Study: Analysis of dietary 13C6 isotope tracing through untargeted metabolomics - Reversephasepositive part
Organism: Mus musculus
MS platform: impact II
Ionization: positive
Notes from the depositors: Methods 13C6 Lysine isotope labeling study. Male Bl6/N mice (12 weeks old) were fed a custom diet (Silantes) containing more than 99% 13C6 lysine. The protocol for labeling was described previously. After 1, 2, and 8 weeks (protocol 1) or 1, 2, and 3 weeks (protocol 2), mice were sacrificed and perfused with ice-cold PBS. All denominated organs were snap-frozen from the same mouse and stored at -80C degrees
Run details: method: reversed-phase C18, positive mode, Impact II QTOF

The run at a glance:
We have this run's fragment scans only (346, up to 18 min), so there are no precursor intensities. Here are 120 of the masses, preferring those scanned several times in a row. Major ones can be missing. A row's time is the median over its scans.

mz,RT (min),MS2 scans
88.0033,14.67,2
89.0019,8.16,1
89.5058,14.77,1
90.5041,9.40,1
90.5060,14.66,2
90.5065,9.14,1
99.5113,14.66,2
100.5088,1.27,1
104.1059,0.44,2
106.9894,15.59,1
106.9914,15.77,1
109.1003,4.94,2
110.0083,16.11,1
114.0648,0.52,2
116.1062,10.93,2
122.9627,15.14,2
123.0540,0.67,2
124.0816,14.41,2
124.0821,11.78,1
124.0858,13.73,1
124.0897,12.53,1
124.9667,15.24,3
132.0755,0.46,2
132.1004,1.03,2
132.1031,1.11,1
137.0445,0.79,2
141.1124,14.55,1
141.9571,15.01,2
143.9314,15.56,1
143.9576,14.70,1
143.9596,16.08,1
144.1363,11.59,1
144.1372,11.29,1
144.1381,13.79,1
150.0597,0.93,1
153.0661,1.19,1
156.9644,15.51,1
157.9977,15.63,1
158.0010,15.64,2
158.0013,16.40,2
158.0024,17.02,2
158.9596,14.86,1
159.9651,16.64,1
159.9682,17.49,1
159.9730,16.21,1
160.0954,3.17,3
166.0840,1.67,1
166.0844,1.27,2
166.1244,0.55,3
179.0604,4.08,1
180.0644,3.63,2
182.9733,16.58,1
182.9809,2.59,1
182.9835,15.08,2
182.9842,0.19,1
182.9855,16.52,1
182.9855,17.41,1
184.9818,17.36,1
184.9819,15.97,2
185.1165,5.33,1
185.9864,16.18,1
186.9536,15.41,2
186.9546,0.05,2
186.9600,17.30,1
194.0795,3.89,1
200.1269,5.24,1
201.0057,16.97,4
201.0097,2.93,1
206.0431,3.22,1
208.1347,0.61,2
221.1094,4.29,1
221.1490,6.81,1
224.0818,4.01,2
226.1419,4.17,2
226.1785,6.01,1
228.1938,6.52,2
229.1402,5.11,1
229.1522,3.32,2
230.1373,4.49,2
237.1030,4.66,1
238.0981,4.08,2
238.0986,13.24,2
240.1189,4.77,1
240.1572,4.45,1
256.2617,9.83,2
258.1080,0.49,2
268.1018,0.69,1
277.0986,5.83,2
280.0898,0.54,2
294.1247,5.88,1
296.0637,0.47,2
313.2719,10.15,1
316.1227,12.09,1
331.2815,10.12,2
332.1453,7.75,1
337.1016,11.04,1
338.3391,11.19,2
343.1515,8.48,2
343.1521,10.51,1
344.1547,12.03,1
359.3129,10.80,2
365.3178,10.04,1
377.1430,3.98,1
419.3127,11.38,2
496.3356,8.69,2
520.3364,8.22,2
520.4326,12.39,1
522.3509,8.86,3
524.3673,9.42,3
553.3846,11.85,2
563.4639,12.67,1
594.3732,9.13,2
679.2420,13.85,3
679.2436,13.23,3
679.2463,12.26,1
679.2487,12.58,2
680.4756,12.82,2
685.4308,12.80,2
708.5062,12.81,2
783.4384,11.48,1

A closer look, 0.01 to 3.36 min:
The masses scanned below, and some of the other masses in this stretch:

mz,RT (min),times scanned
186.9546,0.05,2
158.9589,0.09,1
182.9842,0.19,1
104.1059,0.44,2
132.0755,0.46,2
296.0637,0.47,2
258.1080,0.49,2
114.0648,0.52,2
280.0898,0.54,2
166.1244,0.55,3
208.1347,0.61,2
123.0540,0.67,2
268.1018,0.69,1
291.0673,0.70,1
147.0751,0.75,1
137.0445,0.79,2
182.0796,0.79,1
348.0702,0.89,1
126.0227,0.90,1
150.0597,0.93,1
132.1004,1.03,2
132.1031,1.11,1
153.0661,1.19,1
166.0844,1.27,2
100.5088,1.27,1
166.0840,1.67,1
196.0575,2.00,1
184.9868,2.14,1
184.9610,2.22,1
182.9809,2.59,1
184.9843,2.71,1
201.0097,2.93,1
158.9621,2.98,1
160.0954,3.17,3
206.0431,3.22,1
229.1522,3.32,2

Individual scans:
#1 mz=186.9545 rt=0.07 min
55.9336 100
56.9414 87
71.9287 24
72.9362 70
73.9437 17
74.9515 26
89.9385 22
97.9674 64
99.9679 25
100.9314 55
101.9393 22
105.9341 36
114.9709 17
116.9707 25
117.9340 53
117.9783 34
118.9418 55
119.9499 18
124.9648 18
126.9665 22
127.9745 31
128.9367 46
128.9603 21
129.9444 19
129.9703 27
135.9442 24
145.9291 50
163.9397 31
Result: Reads as inorganic or metal-containing ion. Confidence 0.80.

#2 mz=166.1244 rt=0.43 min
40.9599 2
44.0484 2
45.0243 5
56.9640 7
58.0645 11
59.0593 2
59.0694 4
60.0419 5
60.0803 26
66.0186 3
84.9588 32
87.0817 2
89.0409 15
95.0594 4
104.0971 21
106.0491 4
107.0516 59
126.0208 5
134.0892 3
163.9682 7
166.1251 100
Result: Mass differences fit C3H9N to 107.0516. No formula scored well. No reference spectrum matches.

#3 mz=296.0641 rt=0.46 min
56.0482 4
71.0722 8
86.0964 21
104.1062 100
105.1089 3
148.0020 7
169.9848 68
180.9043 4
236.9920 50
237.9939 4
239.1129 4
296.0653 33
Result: Likely Glycero-3-phosphocholine, C[N+](C)(C)CCOP(=O)([O-])OCC(O)CO (C8H20NO6P, [M+K]+). Confidence 0.81. Likely class: Glycerophospholipids.
Ranked candidates for C8H20NO6P [M+K]+:
- Glycero-3-phosphocholine, C[N+](C)(C)CCOP(=O)([O-])OCC(O)CO: 81%
- not listed: 19%
Fragment ions:
- 296.0653: precursor
- 236.9920: C5H11KO6P+ (piece *CCOP(=O)([O-])OCC(O)CO)
- 104.1062: C5H14NO+ choline
- 86.0964: C5H12N+
- 56.0482: C3H6N+

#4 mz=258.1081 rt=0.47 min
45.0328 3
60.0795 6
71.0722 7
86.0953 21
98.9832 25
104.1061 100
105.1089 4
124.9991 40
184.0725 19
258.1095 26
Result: Elutes with scan 3, and together they fit one molecule, C8H20NO6P, as [M+K]+ there and [M+H]+ here. Glycero-3-phosphocholine, C8H20NO6P, [M+H]+, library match (level 2). SMILES C[N+](C)(C)CCOP(=O)([O-])OCC(O)CO Stereochemistry is not determined.
Fragment ions:
- 258.1095: precursor
- 184.0725: C5H15NO4P+ (C3H6O2 lost)
- 124.9991: C2H6O4P+ (C6H15NO2 lost)
- 104.1061: C5H14NO+ (C3H7O5P lost)
- 98.9832: H4O4P+ (C8H17NO2 lost)
- 86.0953: C5H12N+ (C3H9O6P lost)
- 60.0795: C3H10N+ (C5H11O6P lost)

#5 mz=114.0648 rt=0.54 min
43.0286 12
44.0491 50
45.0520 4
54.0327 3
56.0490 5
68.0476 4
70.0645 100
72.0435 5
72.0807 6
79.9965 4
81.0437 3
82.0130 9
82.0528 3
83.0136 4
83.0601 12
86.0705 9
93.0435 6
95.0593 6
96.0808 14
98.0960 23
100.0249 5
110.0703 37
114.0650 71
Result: Composition C4H8N3O+; not identified further. This scan alone may not settle the call.

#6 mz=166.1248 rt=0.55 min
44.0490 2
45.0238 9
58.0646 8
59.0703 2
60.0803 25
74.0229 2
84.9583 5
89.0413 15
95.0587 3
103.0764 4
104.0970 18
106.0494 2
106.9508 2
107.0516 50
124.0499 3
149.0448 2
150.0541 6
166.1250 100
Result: Mass differences fit C3H9N to 107.0516. No formula scored well. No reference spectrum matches.

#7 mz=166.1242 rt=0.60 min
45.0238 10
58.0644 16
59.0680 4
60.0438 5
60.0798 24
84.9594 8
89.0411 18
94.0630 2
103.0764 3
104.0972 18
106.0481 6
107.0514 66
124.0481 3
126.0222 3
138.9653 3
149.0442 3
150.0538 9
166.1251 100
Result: Mass differences fit C3H9N to 107.0514. No formula scored well. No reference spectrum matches.

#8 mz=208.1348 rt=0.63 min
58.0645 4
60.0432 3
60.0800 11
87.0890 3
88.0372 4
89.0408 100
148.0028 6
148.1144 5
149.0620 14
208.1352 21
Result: Mass differences fit C3H9N to 149.0620. Tentative formulas, best first: C9H22NO2S+ 0.70. If C9H22NO2S+: fragment formulas: 149.0620 C6H13O2S+, 148.1144 C7H18NS+, 89.0408 C4H9S+, 60.0800 C3H10N+. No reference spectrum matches.

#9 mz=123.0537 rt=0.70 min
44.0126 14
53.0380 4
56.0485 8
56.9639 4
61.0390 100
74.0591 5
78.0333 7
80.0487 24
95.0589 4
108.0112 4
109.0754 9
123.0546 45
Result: Composition C6H7N2O+; not identified further.

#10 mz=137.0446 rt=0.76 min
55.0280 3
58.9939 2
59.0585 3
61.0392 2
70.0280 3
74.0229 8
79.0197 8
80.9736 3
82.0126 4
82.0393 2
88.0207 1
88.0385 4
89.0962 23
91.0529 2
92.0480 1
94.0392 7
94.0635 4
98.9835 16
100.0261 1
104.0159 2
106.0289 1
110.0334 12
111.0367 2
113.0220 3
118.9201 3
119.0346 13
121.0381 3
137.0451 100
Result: Composition C5H5N4O+; not identified further.

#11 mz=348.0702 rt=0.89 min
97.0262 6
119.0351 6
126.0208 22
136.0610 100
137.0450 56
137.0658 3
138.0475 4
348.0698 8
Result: Likely adenosine 5'-monophosphate, Nc1ncnc2c1ncn2C1OC(COP(=O)(O)O)C(O)C1O (C10H14N5O7P, [M+H]+). Confidence 0.72. Likely class: Purine nucleotides.
Ranked candidates for C10H14N5O7P [M+H]+:
- adenosine 5'-monophosphate, Nc1ncnc2c1ncn2C1OC(COP(=O)(O)O)C(O)C1O: 72%
- 2'-Adenylic acid, Nc1ncnc2c1ncn2C1OC(CO)C(O)C1OP(=O)(O)O: 4%
- 3'-AMP, Nc1ncnc2c1ncn2C1OC(CO)C(OP(=O)(O)O)C1O: 3%
- not listed: 21%
Fragment ions:
- 348.0698: precursor
- 137.0450: C5H5N4O+
- 136.0610: C5H6N5+ protonated adenine

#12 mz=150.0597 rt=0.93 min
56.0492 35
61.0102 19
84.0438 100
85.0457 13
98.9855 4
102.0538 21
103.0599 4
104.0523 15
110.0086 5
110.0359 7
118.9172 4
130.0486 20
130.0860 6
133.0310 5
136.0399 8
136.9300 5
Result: No formula scored well. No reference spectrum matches.

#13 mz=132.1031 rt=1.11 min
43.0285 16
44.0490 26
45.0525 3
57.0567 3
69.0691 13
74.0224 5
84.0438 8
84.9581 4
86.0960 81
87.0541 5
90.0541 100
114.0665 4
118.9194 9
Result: No formula scored well. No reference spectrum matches.

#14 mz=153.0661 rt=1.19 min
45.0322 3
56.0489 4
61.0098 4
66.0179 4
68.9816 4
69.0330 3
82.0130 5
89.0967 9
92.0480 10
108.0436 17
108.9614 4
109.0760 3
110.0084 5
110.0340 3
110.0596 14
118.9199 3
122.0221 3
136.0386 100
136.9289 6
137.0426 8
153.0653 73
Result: Mass differences fit HNCO to 110.0596. No formula scored well. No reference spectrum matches.

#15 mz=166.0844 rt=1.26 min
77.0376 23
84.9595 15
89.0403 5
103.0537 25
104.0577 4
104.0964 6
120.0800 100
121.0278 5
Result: Likely Phenylalanine, NC(Cc1ccccc1)C(=O)O (C9H11NO2, [M+H]+). Confidence 0.86. Likely class: Carboxylic acids and derivatives.
Ranked candidates for C9H11NO2 [M+H]+:
- Phenylalanine, NC(Cc1ccccc1)C(=O)O: 86%
- not listed: 14%
Fragment ions:
- 121.0278: C7H5O2+ (C2H7N lost)
- 120.0800: C8H10N+ phenylalanine immonium
- 103.0537: C8H7+ (CH5NO2 lost)
- 77.0376: C6H5+ phenyl

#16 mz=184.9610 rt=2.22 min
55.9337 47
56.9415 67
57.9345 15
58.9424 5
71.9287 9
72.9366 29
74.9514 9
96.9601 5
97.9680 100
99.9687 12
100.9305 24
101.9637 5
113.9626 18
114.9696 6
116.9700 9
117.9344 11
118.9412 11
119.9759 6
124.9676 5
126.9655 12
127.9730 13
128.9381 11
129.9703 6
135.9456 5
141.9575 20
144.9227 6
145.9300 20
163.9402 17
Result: Reads as inorganic or metal-containing ion. Confidence 0.80.

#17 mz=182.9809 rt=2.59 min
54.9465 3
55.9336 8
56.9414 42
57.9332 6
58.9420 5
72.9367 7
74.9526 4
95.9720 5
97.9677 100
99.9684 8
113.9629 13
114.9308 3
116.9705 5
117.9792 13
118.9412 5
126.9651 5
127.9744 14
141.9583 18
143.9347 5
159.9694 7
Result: Reads as inorganic or metal-containing ion. Confidence 0.80.

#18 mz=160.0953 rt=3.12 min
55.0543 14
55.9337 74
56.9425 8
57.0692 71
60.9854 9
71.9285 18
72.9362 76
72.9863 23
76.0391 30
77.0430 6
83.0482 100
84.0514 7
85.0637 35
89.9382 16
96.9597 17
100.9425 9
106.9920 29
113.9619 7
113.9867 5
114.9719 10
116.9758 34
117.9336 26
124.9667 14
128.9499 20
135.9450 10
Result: Likely formula C7H13NO3 ([M+H]+, ion C7H14NO3+). Some main peaks are unassigned, so the spectrum may be mixed.

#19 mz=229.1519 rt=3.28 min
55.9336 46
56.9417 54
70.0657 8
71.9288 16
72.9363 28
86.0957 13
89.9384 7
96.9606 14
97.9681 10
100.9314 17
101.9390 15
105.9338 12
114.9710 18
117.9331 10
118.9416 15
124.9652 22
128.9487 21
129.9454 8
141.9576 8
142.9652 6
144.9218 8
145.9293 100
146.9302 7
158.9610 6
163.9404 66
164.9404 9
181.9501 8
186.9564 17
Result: Reads as inorganic or metal-containing ion. Confidence 0.80.

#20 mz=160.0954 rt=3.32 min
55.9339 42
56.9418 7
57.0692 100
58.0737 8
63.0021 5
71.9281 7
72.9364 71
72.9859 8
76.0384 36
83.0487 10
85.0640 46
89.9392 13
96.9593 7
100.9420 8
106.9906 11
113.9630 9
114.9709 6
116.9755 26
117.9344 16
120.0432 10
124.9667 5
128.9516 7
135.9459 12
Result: Likely formula C7H13NO3 ([M+H]+, ion C7H14NO3+). Some main peaks are unassigned, so the spectrum may be mixed.

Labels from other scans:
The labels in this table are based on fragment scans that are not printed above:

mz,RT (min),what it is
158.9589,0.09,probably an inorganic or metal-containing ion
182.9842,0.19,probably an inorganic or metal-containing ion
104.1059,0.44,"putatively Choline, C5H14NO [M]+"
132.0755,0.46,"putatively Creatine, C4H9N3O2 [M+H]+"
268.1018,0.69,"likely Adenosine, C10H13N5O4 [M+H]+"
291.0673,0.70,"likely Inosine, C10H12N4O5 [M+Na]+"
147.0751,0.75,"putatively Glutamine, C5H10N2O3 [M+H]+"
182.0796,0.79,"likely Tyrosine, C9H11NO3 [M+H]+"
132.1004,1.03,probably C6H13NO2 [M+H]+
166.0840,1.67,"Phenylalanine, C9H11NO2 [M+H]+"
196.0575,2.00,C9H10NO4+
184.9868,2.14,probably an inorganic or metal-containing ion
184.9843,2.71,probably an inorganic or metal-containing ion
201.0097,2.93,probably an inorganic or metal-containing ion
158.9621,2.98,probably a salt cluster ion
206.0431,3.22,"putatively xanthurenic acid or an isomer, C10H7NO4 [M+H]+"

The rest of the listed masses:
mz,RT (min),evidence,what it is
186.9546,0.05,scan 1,probably an inorganic or metal-containing ion
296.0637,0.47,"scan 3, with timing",probably [M+K]+ of the molecule that gives 258.1080 (putatively Glycero-3-phosphocholine)
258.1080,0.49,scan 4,"putatively Glycero-3-phosphocholine, C8H20NO6P [M+H]+"
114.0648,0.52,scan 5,probably C4H8N3O+
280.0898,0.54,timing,probably [M+Na]+ of the molecule that gives 258.1080 (putatively Glycero-3-phosphocholine)
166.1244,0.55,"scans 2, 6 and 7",unknown
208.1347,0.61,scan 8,unknown
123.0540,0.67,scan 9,probably C6H7N2O+
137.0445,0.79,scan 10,probably C5H5N4O+
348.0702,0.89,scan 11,"likely adenosine 5'-monophosphate, C10H14N5O7P [M+H]+"
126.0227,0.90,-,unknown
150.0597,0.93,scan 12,unknown
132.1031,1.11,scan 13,unknown
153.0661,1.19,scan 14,unknown
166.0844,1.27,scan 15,"likely Phenylalanine, C9H11NO2 [M+H]+"
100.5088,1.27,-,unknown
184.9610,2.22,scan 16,probably an inorganic or metal-containing ion
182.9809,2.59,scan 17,probably an inorganic or metal-containing ion
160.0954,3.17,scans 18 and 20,probably C7H13NO3 [M+H]+ (the spectrum may be mixed)
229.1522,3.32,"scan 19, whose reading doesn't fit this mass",unknown

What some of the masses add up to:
- At 0.49 min, 3 masses probably come from one molecule, putatively Glycero-3-phosphocholine (C8H20NO6P): 258.1080 [M+H]+, 280.0898 [M+Na]+ and 296.0637 [M+K]+.